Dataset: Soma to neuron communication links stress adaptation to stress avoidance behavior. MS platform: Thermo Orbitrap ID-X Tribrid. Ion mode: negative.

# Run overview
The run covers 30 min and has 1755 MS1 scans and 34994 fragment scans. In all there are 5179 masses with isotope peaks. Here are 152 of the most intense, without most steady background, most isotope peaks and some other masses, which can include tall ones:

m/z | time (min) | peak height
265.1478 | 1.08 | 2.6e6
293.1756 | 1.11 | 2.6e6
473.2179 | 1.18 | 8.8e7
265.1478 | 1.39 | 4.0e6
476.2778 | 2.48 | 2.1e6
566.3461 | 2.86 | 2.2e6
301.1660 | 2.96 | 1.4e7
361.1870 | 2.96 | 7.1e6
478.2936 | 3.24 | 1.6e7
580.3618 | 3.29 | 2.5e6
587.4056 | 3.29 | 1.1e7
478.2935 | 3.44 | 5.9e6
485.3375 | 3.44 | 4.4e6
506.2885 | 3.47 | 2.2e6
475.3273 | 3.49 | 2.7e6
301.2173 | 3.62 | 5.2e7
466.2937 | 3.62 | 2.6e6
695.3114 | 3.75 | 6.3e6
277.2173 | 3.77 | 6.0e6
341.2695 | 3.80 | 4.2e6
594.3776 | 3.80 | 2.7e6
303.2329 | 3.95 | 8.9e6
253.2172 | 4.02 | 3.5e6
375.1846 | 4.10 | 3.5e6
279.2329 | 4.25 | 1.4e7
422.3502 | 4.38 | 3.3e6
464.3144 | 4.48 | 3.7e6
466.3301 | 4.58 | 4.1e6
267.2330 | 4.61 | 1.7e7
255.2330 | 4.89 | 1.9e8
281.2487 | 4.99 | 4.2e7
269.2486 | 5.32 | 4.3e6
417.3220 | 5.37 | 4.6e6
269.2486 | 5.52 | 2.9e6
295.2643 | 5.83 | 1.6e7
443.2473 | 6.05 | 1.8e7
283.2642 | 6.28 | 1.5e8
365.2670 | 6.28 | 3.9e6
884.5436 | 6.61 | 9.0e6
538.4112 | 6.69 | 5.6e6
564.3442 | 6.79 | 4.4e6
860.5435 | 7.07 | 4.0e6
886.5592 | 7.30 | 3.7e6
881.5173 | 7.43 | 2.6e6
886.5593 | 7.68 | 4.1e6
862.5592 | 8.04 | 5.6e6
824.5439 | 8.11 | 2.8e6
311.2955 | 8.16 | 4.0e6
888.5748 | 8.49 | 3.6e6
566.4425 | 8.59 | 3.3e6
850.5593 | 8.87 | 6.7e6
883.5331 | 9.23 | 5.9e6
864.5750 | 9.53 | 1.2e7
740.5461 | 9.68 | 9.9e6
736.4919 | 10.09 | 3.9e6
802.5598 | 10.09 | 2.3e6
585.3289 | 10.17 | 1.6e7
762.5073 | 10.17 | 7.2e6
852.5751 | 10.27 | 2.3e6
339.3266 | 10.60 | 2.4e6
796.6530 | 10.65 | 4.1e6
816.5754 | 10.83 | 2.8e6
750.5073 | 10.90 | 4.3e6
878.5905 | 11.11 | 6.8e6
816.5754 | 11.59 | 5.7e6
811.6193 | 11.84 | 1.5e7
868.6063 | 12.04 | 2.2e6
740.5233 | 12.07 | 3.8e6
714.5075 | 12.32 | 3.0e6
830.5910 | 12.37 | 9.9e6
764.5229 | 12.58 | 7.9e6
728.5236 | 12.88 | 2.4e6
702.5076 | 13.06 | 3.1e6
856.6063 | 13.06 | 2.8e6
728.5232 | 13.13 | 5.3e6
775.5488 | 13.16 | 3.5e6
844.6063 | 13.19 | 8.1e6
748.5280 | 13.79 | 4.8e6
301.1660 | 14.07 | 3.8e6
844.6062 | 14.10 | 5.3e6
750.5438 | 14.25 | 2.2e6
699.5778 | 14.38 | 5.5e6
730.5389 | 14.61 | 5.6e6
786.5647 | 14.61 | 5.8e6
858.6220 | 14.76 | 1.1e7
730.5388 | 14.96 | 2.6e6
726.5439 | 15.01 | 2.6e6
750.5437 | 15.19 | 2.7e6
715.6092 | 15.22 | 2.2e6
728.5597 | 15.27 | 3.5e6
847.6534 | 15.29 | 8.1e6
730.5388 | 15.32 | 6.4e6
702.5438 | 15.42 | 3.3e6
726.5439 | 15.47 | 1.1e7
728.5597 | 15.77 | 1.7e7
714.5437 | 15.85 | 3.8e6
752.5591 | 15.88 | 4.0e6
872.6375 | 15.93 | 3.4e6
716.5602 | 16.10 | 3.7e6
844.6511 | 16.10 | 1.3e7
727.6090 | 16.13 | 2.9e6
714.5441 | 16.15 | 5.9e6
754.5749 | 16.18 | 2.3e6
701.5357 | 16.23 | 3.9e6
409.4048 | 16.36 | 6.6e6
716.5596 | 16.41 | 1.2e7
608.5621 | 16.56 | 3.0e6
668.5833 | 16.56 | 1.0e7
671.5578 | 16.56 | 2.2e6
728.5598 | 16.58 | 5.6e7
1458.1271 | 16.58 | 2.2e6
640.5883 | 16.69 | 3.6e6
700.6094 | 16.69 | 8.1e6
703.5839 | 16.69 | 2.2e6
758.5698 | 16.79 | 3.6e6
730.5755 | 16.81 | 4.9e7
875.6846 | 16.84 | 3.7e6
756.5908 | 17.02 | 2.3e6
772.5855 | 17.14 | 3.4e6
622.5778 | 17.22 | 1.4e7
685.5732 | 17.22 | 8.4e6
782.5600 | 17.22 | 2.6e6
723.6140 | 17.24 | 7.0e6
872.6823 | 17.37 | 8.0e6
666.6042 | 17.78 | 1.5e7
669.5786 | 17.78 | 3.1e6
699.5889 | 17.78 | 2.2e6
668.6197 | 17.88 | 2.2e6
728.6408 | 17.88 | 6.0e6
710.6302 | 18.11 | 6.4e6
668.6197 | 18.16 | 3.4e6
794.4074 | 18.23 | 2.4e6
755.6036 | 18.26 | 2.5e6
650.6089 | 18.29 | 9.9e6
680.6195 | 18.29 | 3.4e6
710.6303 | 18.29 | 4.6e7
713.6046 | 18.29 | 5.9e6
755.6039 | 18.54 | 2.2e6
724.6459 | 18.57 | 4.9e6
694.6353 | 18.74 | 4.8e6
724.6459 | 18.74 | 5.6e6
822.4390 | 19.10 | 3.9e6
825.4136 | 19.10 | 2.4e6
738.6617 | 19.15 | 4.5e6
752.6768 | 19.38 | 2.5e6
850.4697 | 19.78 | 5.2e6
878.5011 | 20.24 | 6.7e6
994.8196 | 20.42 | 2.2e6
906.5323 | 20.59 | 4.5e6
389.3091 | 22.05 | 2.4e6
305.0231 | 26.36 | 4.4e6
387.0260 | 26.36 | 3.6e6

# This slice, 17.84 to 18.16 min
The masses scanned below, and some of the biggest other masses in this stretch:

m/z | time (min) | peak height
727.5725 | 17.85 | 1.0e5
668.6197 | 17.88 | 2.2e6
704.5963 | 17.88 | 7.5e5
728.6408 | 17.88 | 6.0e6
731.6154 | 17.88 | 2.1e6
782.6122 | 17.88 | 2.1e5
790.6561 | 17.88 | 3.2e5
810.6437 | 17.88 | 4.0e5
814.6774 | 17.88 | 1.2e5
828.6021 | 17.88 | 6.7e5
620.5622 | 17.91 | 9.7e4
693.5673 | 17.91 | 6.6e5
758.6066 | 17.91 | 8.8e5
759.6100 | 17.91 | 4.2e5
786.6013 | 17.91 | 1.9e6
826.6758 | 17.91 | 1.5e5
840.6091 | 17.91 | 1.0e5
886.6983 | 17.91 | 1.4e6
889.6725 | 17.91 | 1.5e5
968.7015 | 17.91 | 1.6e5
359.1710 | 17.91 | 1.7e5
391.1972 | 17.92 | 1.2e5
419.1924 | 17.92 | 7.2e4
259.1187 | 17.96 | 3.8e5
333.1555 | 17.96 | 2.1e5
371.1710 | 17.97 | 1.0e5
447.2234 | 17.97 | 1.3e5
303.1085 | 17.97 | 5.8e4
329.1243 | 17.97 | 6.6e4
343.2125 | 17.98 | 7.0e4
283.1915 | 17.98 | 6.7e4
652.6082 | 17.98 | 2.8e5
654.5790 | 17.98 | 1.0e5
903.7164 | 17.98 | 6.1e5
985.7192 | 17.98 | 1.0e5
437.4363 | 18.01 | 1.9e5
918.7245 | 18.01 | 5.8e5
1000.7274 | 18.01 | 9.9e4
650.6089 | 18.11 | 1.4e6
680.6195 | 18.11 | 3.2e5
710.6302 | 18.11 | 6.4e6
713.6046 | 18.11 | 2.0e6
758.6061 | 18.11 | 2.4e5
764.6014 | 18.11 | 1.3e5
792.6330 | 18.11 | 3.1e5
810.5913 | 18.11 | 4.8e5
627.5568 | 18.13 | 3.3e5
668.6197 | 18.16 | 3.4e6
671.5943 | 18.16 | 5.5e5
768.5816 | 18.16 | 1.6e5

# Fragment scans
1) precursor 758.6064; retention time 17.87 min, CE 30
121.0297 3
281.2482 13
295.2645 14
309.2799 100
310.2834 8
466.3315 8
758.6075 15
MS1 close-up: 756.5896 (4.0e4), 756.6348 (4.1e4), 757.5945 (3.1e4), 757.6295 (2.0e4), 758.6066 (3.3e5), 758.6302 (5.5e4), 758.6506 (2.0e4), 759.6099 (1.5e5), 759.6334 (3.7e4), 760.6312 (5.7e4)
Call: The ion is C43H85NO7P-. (p = 0.94). Class: Glycerophospholipids.
Peak assignments: 758.6075 C43H85NO7P- precursor | 466.3315 C23H49NO6P- | 309.2799 C20H37O2- | 295.2645 C19H35O2- | 281.2482 C18H33O2-

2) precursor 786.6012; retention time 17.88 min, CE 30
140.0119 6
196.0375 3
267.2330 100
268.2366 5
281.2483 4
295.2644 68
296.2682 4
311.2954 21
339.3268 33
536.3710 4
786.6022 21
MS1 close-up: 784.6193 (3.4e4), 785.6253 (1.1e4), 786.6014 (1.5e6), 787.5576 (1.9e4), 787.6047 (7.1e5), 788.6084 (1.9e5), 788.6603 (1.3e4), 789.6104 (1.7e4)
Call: PE 39:1, C44H86NO8P, [M-H]-; phosphatidylethanolamine by its class-specific fragments.
Peak assignments: 786.6022 C44H85NO8P- precursor | 536.3710 C27H55NO7P- | 339.3268 C22H43O2- | 311.2954 C20H39O2- | 295.2644 C19H35O2- | 281.2483 C18H33O2- | 267.2330 C17H31O2- | 140.0119 C2H7NO4P-

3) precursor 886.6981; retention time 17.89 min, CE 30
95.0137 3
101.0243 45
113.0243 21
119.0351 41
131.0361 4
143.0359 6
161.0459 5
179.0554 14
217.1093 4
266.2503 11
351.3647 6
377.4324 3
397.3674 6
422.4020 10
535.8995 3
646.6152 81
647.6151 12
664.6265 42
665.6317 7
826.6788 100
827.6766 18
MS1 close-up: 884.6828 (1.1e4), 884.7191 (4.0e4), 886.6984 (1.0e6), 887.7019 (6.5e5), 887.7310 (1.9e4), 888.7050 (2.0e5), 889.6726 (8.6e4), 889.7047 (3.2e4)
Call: C50H96NO11-; most likely C48H93NO9 as [M+CH3COO]-. No structure assigned. (p = 0.98). Class: Sphingolipids.
Peak assignments: 826.6788 C48H92NO9- (loss of C2H4O2) | 664.6265 C42H82NO4- | 646.6152 C42H80NO3- | 179.0554 C6H11O6- | 161.0459 C6H9O5- | 143.0359 C6H7O4- | 119.0351 C4H7O4- | 113.0243 C5H5O3- | 101.0243 C4H5O3-

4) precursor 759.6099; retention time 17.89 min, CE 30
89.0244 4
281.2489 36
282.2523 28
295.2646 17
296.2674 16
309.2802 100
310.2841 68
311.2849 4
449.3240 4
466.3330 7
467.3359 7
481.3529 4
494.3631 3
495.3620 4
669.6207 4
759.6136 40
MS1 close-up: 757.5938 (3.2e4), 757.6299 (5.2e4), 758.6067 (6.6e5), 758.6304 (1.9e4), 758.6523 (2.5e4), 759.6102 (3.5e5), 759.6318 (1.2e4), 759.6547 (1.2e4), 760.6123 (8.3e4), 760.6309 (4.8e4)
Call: Probably PE O-38:1, C43H86NO7P, as [M-H]-. The selected precursor is its M+1 isotope peak. (p = 0.78)

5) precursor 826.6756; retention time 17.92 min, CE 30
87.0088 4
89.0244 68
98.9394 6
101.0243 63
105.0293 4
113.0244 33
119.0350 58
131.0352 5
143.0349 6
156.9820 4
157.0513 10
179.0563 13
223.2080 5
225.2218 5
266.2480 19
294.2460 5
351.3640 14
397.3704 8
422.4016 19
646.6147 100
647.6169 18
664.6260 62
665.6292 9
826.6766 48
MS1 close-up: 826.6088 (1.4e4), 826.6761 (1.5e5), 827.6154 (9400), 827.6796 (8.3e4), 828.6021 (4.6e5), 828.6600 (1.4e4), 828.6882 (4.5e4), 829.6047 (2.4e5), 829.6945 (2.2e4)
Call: Comes out with scan 3, and together they fit one molecule, C48H93NO9, as [M+CH3COO]- there and [M-H]- here. That would make the ion C48H92NO9-.
Peak assignments: 826.6766 C48H92NO9- precursor | 664.6260 C42H82NO4- (loss of C6H10O5) | 646.6147 C42H80NO3- (loss of C6H12O6) | 422.4016 C27H52NO2- | 351.3640 C24H47O- | 225.2218 C15H29O- | 179.0563 C6H11O6- | 157.0513 C7H9O4- | 143.0349 C6H7O4- | 131.0352 C5H7O4- | 119.0350 C4H7O4- | 113.0244 C5H5O3- | 101.0243 C4H5O3- | 89.0244 C3H5O3-

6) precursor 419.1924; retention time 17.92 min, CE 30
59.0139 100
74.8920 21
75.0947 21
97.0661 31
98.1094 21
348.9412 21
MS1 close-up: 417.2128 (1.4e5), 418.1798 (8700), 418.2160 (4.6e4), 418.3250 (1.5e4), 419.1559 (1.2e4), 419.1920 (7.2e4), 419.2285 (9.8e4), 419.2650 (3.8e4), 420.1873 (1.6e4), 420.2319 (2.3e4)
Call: The ion is C19H31O10-. This scan alone may not settle the call. (p = 0.96) The spectrum may be mixed.
Peak assignments: 97.0661 C6H9O- | 59.0139 C2H3O2-

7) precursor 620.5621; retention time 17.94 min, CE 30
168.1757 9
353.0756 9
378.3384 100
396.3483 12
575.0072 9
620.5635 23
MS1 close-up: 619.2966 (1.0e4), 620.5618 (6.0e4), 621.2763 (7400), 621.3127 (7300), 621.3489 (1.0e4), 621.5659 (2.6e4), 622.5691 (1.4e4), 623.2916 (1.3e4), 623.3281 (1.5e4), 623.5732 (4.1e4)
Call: The ion is C39H74NO4-. (p = 0.93).
Peak assignments: 620.5635 C39H74NO4- precursor | 396.3483 C24H46NO3- | 378.3384 C24H44NO2- | 168.1757 C11H22N-

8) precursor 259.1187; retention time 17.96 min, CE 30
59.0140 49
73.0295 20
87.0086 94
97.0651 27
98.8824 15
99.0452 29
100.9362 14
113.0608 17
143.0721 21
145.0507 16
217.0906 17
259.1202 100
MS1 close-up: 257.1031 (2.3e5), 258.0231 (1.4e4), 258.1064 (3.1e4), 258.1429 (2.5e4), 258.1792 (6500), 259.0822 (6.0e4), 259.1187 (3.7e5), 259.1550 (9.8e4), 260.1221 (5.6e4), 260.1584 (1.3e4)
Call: The ion is C12H19O6-. (p = 0.99).
Peak assignments: 259.1202 C12H19O6- precursor | 145.0507 C6H9O4- (loss of C6H10O2) | 143.0721 C7H11O3- (loss of C5H8O3) | 113.0608 C6H9O2- (loss of C6H10O4) | 99.0452 C5H7O2- (loss of C7H12O4) | 97.0651 C6H9O- (loss of C6H10O5) | 87.0086 C3H3O3- (loss of C9H16O3) | 73.0295 C3H5O2- (loss of C9H14O4) | 59.0140 C2H3O2-

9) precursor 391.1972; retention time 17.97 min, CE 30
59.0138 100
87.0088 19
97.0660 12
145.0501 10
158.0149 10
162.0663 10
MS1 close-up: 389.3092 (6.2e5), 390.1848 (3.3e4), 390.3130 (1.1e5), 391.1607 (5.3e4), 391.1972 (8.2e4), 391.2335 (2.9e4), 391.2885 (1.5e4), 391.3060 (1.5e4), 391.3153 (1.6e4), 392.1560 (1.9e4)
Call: The ion is C18H31O9-. (p = 0.93).
Peak assignments: 145.0501 C6H9O4- | 97.0660 C6H9O- | 87.0088 C3H3O3- | 59.0138 C2H3O2-

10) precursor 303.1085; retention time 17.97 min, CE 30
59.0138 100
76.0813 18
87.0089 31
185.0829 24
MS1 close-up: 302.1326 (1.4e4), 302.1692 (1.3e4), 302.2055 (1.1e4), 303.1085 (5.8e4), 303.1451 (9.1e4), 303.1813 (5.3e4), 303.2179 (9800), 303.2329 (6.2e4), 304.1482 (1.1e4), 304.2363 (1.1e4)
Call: The ion is C13H19O8-. (p = 0.90).
Peak assignments: 185.0829 C9H13O4- (loss of C4H6O4) | 87.0089 C3H3O3- | 59.0138 C2H3O2-

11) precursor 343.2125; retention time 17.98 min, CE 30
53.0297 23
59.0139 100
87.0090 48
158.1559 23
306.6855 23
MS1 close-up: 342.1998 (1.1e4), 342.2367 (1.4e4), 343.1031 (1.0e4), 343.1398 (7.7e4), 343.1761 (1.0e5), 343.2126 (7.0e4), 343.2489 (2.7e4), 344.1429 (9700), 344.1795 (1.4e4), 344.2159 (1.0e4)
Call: The ion is C18H31O6-. (p = 0.90).
Peak assignments: 87.0090 C3H3O3- | 59.0139 C2H3O2-

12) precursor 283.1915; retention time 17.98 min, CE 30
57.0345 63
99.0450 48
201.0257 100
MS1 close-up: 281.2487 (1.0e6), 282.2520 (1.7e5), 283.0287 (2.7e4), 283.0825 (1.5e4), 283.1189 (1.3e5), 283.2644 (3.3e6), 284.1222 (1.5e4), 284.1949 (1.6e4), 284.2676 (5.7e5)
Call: The ion is C16H27O4-. This scan alone may not settle the call. (p = 0.94) The spectrum may be mixed.
Peak assignments: 99.0450 C5H7O2- (loss of C11H20O2) | 57.0345 C3H5O-

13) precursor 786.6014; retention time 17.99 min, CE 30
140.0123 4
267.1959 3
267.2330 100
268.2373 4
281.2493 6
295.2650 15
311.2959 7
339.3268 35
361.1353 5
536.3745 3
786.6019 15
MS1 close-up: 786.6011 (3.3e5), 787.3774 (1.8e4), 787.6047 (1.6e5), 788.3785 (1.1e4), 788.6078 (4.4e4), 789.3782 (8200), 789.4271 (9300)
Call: The fragments point to phosphatidylethanolamine: PE 17:1_22:0, C44H86NO8P, [M-H]-.
Peak assignments: 786.6019 C44H85NO8P- precursor | 339.3268 C22H43O2- | 311.2959 C20H39O2- | 295.2650 C19H35O2- | 281.2493 C18H33O2- | 267.2330 C17H31O2-

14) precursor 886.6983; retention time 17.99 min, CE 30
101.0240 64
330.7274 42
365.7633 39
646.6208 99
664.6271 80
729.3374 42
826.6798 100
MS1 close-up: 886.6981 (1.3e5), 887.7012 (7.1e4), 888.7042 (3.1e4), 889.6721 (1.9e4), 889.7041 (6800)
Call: C50H96NO11-; most likely C48H93NO9 as [M+CH3COO]-. No structure assigned. (p = 0.93).
Peak assignments: 826.6798 C48H92NO9- (loss of C2H4O2) | 664.6271 C42H82NO4- | 101.0240 C4H5O3-

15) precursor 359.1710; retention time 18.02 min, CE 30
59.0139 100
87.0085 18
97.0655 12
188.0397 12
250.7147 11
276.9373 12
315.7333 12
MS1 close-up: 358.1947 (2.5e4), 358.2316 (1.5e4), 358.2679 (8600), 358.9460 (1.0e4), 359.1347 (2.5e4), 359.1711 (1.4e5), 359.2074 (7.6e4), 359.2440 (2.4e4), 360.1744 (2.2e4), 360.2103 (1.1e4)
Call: The ion is C17H27O8-. (p = 0.97).
Peak assignments: 97.0655 C6H9O- | 87.0085 C3H3O3- | 59.0139 C2H3O2-

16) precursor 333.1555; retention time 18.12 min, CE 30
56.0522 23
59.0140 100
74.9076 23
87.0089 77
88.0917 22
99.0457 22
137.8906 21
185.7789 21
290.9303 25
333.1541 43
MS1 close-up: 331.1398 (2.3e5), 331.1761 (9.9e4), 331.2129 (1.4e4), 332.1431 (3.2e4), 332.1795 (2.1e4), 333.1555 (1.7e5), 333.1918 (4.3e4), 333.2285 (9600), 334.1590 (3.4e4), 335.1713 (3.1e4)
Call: The ion is C15H25O8-. This scan alone may not settle the call. (p = 0.93).
Peak assignments: 333.1541 C15H25O8- precursor | 99.0457 C5H7O2- | 87.0089 C3H3O3- | 59.0140 C2H3O2-

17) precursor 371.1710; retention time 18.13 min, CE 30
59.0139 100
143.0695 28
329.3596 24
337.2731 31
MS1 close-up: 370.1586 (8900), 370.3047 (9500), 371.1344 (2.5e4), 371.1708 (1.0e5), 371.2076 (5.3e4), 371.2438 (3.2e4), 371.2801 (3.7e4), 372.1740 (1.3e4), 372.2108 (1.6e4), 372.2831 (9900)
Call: Tentative composition C18H27O8-. (p = 0.54) The spectrum may be mixed.
Peak assignments: 59.0139 C2H3O2-

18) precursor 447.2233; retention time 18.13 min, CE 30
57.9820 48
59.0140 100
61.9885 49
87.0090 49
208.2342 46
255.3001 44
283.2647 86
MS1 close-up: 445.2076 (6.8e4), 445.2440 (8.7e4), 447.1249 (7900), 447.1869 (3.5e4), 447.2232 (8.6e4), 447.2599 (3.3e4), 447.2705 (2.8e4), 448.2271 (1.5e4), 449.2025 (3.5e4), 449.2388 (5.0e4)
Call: Tentative composition C21H35O10-. (p = 0.52) The spectrum may be mixed.
Peak assignments: 87.0090 C3H3O3- | 59.0140 C2H3O2-

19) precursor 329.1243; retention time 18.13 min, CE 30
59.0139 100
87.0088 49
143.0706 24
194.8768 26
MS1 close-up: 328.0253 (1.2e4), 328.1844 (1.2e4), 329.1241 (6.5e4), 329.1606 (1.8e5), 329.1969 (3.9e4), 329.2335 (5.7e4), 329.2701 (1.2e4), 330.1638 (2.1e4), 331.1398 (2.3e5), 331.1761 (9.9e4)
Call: Tentative composition C15H21O8-. This scan alone may not settle the call. (p = 0.88) The spectrum may be mixed.
Peak assignments: 143.0706 C7H11O3- (loss of C8H10O5) | 87.0088 C3H3O3- | 59.0139 C2H3O2-

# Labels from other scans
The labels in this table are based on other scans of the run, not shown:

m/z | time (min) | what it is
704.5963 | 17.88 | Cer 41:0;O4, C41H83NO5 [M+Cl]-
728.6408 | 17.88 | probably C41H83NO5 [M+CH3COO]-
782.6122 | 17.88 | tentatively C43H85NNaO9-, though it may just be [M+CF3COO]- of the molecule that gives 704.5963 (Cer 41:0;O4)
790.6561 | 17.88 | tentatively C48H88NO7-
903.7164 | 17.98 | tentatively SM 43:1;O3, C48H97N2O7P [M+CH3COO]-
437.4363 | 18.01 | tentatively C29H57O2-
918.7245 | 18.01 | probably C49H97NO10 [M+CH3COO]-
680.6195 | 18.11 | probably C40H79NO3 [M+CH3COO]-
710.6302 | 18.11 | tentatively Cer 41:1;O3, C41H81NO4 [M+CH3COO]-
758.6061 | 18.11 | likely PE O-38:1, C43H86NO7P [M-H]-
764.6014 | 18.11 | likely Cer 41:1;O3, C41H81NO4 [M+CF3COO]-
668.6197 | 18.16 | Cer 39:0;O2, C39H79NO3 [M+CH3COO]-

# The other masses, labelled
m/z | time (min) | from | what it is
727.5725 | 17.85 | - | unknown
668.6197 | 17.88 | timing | probably [M-H]- of the molecule that gives 704.5963 (Cer 41:0;O4)
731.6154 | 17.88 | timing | probably [M+NO3]- of the molecule that gives 704.5963 (Cer 41:0;O4)
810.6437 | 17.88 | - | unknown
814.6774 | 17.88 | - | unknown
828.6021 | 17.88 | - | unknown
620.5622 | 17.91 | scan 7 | C39H74NO4-
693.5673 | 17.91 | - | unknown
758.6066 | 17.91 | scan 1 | C43H85NO7P-
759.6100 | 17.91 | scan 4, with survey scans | probably an isotope peak of 758.6066
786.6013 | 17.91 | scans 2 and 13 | PE 39:1, C44H86NO8P [M-H]-
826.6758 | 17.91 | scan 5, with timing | probably [M-H]- of the molecule that gives 886.6983 (C48H93NO9)
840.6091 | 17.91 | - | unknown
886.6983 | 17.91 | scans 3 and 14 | probably C48H93NO9 [M+CH3COO]-
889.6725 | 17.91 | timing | probably [M+NO3]- of the molecule that gives 886.6983 (C48H93NO9)
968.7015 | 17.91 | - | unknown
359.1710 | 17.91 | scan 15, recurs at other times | C17H27O8- (perhaps background, or a peak's tail)
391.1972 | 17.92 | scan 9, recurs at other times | C18H31O9- (perhaps background, or a peak's tail)
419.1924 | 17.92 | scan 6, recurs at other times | probably C19H31O10- (the spectrum may be mixed) (perhaps background, or a peak's tail)
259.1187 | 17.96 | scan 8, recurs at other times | C12H19O6- (perhaps background, or a peak's tail)
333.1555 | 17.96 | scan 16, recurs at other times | probably C15H25O8- (perhaps background, or a peak's tail)
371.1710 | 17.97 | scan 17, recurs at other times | tentatively C18H27O8- (the spectrum may be mixed) (perhaps background, or a peak's tail)
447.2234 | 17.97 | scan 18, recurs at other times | tentatively C21H35O10- (the spectrum may be mixed) (perhaps background, or a peak's tail)
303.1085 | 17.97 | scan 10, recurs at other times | C13H19O8- (perhaps background, or a peak's tail)
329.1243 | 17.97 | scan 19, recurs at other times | tentatively C15H21O8- (the spectrum may be mixed) (perhaps background, or a peak's tail)
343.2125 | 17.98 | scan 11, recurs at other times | C18H31O6- (perhaps background, or a peak's tail)
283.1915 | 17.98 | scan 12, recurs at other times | probably C16H27O4- (the spectrum may be mixed) (perhaps background, or a peak's tail)
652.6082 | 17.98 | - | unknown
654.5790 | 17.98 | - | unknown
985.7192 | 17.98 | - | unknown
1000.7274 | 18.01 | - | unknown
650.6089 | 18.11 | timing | probably [M-H]- of the molecule that gives 764.6014 (likely Cer 41:1;O3)
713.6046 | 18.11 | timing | probably [M+NO3]- of the molecule that gives 764.6014 (likely Cer 41:1;O3)
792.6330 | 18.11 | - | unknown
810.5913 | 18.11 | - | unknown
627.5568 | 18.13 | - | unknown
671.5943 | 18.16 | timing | probably [M+NO3]- of the molecule that gives 668.6197 (Cer 39:0;O2)
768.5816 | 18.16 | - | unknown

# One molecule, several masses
- At 17.88 min, 3 masses probably come from one molecule, Cer 41:0;O4 (C41H83NO5): 704.5963 [M+Cl]-, 668.6197 [M-H]- and 731.6154 [M+NO3]-.
- At 17.91 min, 3 masses probably come from one molecule, C48H93NO9: 886.6983 [M+CH3COO]-, 826.6758 [M-H]- and 889.6725 [M+NO3]-.
- At 18.11 min, 3 masses probably come from one molecule, likely Cer 41:1;O3 (C41H81NO4): 764.6014 [M+CF3COO]-, 650.6089 [M-H]- and 713.6046 [M+NO3]-.
- At 18.16 min, 2 masses probably come from one molecule, Cer 39:0;O2 (C39H79NO3): 668.6197 [M+CH3COO]- and 671.5943 [M+NO3]-.